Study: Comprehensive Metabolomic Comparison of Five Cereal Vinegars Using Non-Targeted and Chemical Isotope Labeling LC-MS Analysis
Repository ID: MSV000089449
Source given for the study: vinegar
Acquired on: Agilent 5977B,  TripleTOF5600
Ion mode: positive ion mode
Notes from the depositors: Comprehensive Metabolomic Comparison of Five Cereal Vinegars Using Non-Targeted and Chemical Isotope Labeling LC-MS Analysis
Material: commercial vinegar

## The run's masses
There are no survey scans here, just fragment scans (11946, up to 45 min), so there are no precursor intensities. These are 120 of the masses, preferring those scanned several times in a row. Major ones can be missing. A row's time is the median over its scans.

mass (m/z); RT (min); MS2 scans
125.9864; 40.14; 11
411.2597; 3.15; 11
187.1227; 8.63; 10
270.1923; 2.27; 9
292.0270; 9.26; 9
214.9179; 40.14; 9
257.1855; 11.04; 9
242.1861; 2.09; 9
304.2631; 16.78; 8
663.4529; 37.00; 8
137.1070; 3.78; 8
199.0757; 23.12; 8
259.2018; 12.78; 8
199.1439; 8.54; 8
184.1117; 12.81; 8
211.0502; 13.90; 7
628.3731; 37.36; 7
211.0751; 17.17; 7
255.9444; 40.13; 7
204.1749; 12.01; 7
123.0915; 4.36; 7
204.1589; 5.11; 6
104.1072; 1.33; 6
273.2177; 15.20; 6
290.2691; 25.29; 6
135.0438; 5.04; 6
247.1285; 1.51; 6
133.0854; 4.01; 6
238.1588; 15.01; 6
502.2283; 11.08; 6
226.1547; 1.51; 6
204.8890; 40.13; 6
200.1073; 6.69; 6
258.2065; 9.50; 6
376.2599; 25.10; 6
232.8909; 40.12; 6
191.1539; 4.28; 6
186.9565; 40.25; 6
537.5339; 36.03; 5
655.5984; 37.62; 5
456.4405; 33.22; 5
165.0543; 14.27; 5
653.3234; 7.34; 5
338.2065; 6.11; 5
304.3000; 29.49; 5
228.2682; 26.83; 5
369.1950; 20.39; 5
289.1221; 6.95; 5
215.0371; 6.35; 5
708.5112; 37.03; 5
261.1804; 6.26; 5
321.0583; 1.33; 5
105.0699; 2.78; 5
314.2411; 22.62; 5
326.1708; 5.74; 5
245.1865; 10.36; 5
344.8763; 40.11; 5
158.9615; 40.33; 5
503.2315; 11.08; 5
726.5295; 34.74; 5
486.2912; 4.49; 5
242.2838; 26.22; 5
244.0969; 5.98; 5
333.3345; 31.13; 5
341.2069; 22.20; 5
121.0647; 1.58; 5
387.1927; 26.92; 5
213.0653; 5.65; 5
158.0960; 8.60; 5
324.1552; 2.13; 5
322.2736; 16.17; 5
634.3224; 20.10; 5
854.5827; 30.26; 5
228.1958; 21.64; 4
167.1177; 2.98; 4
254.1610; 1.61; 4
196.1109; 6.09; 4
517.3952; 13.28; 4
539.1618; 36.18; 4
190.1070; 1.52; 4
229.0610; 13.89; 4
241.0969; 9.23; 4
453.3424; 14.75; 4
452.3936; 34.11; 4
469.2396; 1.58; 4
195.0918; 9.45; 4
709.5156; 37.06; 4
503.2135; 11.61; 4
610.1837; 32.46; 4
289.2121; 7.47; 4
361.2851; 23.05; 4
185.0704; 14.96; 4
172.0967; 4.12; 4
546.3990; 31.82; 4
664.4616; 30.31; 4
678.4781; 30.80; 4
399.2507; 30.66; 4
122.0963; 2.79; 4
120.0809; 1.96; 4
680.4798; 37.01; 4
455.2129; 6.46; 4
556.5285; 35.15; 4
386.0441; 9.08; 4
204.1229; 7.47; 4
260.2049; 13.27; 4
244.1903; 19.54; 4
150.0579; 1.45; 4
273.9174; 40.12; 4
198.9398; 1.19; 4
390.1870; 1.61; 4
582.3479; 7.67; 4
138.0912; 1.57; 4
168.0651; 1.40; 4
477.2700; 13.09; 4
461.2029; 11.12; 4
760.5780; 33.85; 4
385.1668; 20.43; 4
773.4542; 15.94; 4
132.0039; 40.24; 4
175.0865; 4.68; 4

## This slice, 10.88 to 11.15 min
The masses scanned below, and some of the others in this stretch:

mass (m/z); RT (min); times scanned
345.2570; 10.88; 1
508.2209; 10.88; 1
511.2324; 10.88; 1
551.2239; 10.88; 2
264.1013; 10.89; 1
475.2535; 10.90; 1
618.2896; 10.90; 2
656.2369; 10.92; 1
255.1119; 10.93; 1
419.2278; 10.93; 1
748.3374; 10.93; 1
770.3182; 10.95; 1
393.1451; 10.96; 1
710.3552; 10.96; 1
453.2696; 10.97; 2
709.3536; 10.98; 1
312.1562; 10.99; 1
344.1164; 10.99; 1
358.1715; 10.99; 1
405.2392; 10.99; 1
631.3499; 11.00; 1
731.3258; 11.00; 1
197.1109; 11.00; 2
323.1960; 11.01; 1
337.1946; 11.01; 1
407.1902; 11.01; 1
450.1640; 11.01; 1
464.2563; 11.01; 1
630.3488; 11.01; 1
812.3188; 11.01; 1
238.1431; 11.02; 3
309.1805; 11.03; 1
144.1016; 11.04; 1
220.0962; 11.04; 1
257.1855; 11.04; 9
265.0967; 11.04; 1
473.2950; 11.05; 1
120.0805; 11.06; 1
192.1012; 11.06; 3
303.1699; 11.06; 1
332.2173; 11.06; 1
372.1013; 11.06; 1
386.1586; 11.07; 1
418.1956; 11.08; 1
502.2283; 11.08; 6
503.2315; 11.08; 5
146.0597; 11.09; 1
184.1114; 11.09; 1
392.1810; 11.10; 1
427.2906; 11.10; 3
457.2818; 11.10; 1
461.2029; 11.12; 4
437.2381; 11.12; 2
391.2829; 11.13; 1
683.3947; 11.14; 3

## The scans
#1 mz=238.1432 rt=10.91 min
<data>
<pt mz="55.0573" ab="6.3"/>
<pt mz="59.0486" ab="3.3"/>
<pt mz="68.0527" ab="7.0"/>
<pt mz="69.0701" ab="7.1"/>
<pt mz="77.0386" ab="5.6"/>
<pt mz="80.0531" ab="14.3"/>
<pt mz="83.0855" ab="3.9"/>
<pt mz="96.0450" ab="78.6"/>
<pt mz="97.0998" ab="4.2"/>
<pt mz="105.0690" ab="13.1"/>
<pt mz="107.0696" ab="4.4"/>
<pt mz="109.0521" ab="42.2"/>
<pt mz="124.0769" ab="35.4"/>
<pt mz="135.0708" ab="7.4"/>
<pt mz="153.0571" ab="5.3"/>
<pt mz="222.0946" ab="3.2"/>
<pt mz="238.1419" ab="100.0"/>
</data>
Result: Formula candidates: C13H20NO3+ 0.84. The first would be C13H19NO3 as [M+H]+. If C13H20NO3+: fragment formulas: 124.0769 C7H10NO+, 107.0696 C4H11O3+, 105.0690 C8H9+, 96.0450 C5H6NO+, 83.0855 C6H11+, 77.0386 C6H5+, 69.0701 C5H9+, 59.0486 C3H7O+. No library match.

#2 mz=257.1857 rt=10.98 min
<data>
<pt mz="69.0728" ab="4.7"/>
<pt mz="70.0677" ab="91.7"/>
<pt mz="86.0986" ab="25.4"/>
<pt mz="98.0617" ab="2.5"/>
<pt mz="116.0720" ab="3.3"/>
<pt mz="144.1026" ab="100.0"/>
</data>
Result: C13H25N2O3+; most likely C13H24N2O3 as [M+H]+. No structure assigned. Much of the strong signal is not assigned to this ion.

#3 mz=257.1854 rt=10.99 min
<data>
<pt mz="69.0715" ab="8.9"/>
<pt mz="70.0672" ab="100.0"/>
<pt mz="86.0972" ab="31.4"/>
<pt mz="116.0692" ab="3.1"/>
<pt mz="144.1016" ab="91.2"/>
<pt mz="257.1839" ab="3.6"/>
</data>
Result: C13H25N2O3+; most likely C13H24N2O3 as [M+H]+. No structure assigned. Confidence 0.99. Class: Carboxylic acids and derivatives.
Structure candidates for C13H24N2O3 [M+H]+, most likely first:
  CCOC(=O)C1CCCN1C(=O)C(N)C(C)CC: 45%
  not listed: 55%
Peaks:
  86.0972: C5H12N+
  144.1016: C7H14NO2+
  257.1839: C13H25N2O3+ precursor

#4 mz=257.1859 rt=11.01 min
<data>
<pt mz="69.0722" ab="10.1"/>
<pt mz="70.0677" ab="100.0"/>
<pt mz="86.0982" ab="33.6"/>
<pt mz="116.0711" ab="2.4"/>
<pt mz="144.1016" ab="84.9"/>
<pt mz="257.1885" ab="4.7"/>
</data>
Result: C13H25N2O3+; most likely C13H24N2O3 as [M+H]+. No structure assigned. Much of the strong signal is not assigned to this ion.

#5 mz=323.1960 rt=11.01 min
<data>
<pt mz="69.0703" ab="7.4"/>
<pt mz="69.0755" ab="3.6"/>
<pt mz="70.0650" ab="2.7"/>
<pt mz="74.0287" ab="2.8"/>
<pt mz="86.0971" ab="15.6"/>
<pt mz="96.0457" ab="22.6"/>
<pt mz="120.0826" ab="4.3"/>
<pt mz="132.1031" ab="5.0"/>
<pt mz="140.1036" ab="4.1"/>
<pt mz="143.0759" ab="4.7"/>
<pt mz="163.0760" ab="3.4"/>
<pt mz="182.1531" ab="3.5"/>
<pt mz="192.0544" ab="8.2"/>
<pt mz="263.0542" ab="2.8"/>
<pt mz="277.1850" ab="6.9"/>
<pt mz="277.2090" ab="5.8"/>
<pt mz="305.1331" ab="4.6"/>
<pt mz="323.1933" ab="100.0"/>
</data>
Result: Small ions: 132.1031 C6H14NO2+, 96.0457 C5H6NO+, 86.0971 C5H12N+, 70.0650 C4H8N+, 69.0703 C5H9+. Possible markers: 86.0971 (leucine or isoleucine immonium). Formula candidates: C17H27N2O4+ 0.20. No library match.

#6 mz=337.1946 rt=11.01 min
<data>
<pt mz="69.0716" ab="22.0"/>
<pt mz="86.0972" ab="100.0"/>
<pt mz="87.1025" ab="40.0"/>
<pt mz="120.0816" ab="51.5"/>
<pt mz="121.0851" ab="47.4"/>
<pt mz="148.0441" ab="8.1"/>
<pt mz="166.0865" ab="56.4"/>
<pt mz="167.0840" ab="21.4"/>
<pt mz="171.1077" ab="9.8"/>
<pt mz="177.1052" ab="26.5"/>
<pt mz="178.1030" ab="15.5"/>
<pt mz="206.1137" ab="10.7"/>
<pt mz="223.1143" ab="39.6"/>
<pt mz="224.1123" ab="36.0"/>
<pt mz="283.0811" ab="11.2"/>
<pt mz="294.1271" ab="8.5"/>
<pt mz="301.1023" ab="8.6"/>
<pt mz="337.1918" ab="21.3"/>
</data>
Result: Tentatively Ile-Gly-Phe, CCC(C)C(N)C(=O)NCC(=O)NC(Cc1ccccc1)C(=O)O or a related isomer (C17H25N3O4, [M+H]+). Confidence 0.51. Class: Polypeptides. What was isolated is the M+1 isotope of that ion.

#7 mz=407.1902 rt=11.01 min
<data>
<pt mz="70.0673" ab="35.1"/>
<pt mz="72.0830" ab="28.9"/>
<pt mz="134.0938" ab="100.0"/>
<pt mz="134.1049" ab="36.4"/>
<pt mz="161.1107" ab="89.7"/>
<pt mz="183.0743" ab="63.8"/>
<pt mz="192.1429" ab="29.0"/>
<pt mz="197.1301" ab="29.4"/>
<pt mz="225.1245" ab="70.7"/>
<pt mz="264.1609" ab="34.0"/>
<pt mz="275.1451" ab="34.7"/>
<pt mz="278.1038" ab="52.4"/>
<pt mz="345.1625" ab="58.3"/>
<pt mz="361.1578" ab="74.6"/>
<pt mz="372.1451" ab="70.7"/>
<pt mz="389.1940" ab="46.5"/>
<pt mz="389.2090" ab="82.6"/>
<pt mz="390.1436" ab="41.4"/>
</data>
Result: Formula: undetermined. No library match.

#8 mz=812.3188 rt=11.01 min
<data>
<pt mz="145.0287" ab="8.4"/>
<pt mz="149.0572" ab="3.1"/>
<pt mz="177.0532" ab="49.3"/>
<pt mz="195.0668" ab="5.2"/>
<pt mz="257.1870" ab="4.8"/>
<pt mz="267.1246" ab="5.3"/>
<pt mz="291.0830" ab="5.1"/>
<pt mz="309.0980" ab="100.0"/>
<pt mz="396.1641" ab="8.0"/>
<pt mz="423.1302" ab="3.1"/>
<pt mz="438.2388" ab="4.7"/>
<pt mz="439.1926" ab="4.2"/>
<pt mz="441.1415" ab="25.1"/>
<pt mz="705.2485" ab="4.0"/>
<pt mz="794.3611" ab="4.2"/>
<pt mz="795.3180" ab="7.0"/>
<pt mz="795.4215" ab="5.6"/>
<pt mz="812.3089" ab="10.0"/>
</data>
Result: Tentative composition C34H54NO21+. Confidence 0.57.
Peaks:
  145.0287: C9H5O2+
  195.0668: C10H11O4+
  267.1246: C14H19O5+
  309.0980: C15H17O7+
  439.1926: C29H27O4+
  441.1415: C20H25O11+

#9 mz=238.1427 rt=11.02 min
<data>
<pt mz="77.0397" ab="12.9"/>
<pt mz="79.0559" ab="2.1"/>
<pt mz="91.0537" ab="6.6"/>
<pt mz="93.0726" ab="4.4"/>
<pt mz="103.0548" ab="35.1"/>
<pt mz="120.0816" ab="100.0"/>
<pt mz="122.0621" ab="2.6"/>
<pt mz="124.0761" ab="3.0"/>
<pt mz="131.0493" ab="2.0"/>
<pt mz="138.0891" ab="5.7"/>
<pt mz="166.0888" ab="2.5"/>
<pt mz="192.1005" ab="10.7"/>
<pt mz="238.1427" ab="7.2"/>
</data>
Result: C13H20NO3+; most likely C13H19NO3 as [M+H]+. No structure assigned. Confidence 0.98. Class: Carboxylic acids and derivatives.
Peaks:
  77.0397: C6H5+
  91.0537: C7H7+
  103.0548: C8H7+
  120.0816: C8H10N+
  238.1427: C13H20NO3+ precursor

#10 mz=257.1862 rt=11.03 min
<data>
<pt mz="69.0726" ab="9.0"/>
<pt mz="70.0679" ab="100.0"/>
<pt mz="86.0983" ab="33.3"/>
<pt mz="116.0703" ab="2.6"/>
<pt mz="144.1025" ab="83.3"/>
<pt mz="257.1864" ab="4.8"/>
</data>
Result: C13H25N2O3+; most likely C13H24N2O3 as [M+H]+. No structure assigned. Much of the strong signal is not assigned to this ion.

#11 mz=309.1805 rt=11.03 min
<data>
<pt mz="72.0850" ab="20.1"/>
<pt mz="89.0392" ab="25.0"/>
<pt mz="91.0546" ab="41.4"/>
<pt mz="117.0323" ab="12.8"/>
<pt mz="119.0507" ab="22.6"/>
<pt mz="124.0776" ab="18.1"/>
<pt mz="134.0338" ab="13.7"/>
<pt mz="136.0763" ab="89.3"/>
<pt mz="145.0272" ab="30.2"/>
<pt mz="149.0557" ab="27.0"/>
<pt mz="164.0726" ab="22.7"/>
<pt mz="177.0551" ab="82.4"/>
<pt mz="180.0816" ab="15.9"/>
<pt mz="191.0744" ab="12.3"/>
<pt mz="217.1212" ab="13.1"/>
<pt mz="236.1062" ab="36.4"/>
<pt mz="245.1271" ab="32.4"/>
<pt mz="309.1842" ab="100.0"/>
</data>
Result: C16H25N2O4+; most likely C16H24N2O4 as [M+H]+. No structure assigned. A better scan would help confirm this. Confidence 0.88.
Peaks:
  89.0392: C7H5+
  91.0546: C7H7+
  136.0763: C8H10NO+
  149.0557: C4H9N2O4+
  177.0551: C10H9O3+
  180.0816: C13H10N+
  191.0744: C14H9N+•
  236.1062: C13H16O4+•
  309.1842: C16H25N2O4+ precursor

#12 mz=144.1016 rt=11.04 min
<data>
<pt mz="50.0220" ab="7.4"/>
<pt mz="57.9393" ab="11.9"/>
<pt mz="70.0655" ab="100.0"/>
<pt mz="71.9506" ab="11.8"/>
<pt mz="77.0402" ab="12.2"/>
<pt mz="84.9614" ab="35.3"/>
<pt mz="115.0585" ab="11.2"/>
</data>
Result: Tentative composition C7H14NO2+. A better scan would help confirm this. Confidence 0.87.
Peaks:
  70.0655: C4H8N+ loss of C3H6O2

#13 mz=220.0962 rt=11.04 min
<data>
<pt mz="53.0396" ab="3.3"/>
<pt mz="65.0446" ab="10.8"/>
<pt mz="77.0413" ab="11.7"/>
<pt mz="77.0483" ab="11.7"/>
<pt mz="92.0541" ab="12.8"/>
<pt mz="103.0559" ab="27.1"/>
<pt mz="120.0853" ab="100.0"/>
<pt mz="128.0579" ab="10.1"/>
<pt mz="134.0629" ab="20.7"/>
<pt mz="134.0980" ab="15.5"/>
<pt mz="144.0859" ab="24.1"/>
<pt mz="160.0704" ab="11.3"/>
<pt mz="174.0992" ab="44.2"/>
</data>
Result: Tentative composition C12H14NO3+. Much of the strong signal is not assigned to this ion.

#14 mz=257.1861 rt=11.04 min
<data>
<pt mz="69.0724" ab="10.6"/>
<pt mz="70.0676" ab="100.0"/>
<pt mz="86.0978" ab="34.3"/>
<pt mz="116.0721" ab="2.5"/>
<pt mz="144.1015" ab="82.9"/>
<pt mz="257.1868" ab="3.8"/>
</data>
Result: C13H25N2O3+; most likely C13H24N2O3 as [M+H]+. No structure assigned. Confidence 0.99. Class: Carboxylic acids and derivatives.
Structure candidates for C13H24N2O3 [M+H]+, most likely first:
  CCOC(=O)C1CCCN1C(=O)C(N)C(C)CC: 45%
  not listed: 55%
Peaks:
  86.0978: C5H12N+
  144.1015: C7H14NO2+
  257.1868: C13H25N2O3+ precursor

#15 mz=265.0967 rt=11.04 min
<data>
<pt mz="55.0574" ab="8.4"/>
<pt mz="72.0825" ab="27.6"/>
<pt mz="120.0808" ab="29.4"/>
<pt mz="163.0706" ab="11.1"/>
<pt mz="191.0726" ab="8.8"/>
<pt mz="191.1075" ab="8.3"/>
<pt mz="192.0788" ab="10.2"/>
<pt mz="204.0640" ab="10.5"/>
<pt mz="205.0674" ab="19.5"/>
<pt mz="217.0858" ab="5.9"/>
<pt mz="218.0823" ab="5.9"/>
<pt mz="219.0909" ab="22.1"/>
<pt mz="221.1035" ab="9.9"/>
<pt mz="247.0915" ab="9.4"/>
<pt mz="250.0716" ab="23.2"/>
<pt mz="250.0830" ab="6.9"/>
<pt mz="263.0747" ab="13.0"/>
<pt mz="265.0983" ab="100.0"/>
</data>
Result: Tentative composition C16H13N2O2+. A better scan would help confirm this.

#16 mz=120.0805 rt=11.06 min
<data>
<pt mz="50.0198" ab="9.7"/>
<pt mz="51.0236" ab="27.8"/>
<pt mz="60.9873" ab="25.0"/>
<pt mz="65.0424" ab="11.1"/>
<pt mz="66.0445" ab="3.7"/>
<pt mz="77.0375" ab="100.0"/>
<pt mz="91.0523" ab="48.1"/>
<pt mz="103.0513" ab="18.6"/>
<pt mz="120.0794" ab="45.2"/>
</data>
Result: Ion formula C8H10N+; adduct and structure open. Possibly formed in the source.

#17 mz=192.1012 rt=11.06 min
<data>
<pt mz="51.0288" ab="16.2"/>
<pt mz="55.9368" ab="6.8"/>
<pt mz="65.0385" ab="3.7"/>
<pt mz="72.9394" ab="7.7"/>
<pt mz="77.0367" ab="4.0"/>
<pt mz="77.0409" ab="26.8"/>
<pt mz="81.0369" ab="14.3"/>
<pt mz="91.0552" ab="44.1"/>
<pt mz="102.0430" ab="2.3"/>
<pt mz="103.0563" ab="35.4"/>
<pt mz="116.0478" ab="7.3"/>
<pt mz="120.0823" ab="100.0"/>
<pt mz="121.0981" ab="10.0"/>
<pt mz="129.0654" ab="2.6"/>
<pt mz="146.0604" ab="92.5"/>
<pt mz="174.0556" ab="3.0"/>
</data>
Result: Ion formula C11H14NO2+; adduct and structure open. Much of the strong signal is not assigned to this ion.

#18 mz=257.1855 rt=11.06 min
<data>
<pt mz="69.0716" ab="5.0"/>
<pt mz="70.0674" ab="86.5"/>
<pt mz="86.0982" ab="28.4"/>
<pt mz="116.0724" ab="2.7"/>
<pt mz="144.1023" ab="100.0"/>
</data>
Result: C13H25N2O3+; most likely C13H24N2O3 as [M+H]+. No structure assigned. Much of the strong signal is not assigned to this ion.

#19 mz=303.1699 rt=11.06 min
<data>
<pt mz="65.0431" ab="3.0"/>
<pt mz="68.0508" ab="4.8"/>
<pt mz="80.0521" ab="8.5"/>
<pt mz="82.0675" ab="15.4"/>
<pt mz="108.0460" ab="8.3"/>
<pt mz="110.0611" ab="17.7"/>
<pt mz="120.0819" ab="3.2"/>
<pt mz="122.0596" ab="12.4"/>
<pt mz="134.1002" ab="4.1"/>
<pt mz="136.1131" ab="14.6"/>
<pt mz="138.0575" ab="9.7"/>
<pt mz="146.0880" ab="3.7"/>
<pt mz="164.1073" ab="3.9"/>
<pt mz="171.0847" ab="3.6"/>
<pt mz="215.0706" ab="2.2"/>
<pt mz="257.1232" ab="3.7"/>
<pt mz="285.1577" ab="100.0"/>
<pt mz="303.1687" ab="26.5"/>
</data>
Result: Small ions: 136.1131 C9H14N+, 110.0611 C6H8NO+. Formula: undetermined. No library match.

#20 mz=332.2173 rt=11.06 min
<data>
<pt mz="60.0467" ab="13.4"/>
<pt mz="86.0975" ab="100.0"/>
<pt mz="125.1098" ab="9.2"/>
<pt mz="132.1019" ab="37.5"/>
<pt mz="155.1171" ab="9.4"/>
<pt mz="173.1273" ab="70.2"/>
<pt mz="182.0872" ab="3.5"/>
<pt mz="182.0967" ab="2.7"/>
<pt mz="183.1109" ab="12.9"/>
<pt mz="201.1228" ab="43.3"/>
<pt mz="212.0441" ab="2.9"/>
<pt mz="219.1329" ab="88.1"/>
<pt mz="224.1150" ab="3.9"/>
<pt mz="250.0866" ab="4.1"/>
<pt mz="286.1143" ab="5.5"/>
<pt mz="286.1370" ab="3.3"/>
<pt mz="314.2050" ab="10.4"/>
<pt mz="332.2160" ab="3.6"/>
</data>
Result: Tentative composition C15H30N3O5+. This spectrum alone may not be enough to confirm it. Confidence 0.55.
Peaks:
  86.0975: C5H12N+
  132.1019: C6H14NO2+
  201.1228: C9H17N2O3+
  219.1329: C9H19N2O4+
  332.2160: C15H30N3O5+ precursor

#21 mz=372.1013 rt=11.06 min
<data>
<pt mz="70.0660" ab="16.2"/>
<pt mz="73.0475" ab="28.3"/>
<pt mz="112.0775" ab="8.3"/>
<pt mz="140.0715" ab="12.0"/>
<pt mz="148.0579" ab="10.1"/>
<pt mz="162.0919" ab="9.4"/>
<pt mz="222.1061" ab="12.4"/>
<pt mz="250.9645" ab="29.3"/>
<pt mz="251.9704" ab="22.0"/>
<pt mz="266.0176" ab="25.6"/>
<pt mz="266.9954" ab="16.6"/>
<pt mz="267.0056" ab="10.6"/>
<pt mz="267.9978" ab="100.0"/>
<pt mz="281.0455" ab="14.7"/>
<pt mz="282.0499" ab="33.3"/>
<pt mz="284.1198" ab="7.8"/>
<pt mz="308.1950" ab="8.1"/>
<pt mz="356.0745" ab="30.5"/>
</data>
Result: Small ions: 140.0715 C7H10NO2+, 70.0660 C4H8N+. Possible markers: 70.0660 (proline immonium). Formula: undetermined. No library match.

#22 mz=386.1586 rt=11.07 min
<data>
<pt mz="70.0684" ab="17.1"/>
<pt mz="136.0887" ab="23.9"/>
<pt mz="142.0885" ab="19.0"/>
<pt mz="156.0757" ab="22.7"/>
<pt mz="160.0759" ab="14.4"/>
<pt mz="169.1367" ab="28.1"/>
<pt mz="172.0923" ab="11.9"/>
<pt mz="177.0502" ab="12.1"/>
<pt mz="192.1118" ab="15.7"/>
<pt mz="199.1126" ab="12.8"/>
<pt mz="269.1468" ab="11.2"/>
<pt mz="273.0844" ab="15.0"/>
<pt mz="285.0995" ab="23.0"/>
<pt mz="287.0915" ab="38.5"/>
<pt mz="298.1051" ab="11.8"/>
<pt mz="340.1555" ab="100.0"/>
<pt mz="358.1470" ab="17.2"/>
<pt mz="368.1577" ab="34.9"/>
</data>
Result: Precursor loses CH2O2 to 340.1555. Formula: undetermined. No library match.

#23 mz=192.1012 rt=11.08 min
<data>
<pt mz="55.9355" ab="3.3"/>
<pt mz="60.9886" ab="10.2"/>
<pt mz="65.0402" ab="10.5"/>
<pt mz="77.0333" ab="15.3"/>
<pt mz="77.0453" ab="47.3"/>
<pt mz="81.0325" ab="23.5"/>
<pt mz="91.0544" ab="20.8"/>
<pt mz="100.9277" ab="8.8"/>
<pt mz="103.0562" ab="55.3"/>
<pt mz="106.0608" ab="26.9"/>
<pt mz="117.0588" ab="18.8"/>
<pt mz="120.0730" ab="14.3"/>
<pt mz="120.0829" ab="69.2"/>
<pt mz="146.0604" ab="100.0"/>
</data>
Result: Ion formula C11H14NO2+; adduct and structure open. Much of the strong signal is not assigned to this ion.

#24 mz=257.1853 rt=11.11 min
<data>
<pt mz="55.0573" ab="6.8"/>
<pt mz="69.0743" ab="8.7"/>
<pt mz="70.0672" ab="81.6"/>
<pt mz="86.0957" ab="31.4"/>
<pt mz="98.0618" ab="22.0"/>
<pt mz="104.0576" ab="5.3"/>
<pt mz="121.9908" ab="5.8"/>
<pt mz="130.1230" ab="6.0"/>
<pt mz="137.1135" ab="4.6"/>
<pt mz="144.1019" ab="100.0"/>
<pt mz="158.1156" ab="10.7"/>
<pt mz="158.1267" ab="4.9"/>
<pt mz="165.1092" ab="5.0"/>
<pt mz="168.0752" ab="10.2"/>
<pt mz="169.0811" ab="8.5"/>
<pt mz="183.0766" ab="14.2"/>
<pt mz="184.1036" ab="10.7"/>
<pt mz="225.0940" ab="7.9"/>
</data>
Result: C13H25N2O3+; most likely C13H24N2O3 as [M+H]+. No structure assigned. Much of the strong signal is not assigned to this ion.

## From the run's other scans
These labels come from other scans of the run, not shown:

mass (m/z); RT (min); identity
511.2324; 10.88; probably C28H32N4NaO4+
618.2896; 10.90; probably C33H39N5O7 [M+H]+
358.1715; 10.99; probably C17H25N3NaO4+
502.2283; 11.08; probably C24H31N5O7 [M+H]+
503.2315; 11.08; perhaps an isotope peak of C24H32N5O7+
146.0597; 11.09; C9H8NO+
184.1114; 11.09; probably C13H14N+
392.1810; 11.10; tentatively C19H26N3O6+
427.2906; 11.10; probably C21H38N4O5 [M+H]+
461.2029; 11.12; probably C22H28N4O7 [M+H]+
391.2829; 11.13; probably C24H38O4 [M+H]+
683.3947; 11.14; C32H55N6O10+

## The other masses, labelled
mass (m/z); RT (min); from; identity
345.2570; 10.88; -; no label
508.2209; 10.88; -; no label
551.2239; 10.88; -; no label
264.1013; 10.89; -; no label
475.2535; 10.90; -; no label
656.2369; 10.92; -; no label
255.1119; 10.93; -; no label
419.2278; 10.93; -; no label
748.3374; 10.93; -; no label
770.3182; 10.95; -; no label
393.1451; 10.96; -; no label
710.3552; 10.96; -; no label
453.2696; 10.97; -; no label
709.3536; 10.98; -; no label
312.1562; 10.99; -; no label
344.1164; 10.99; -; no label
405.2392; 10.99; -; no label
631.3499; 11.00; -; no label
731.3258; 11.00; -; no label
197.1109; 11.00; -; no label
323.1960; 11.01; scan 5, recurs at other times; no label (perhaps background, or a peak's tail)
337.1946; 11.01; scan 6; perhaps an isotope peak of C17H26N3O4+
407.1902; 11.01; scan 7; no label
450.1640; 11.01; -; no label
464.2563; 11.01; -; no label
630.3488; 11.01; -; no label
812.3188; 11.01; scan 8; tentatively C34H54NO21+
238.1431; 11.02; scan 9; probably C13H19NO3 [M+H]+
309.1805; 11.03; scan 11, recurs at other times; probably C16H24N2O4 [M+H]+ (perhaps background, or a peak's tail)
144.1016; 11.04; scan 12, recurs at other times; tentatively C7H14NO2+ (perhaps background, or a peak's tail)
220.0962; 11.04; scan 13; tentatively C12H14NO3+ (the spectrum may be mixed)
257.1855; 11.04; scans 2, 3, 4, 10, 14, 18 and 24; probably C13H24N2O3 [M+H]+ (the spectrum may be mixed)
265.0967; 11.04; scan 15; tentatively C16H13N2O2+
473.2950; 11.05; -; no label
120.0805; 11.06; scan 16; probably C8H10N+
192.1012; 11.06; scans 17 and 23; probably C11H14NO2+ (the spectrum may be mixed)
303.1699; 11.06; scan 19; no label
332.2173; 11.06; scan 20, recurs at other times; tentatively C15H30N3O5+ (perhaps background, or a peak's tail)
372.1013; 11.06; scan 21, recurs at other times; no label (perhaps background, or a peak's tail)
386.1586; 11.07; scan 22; no label
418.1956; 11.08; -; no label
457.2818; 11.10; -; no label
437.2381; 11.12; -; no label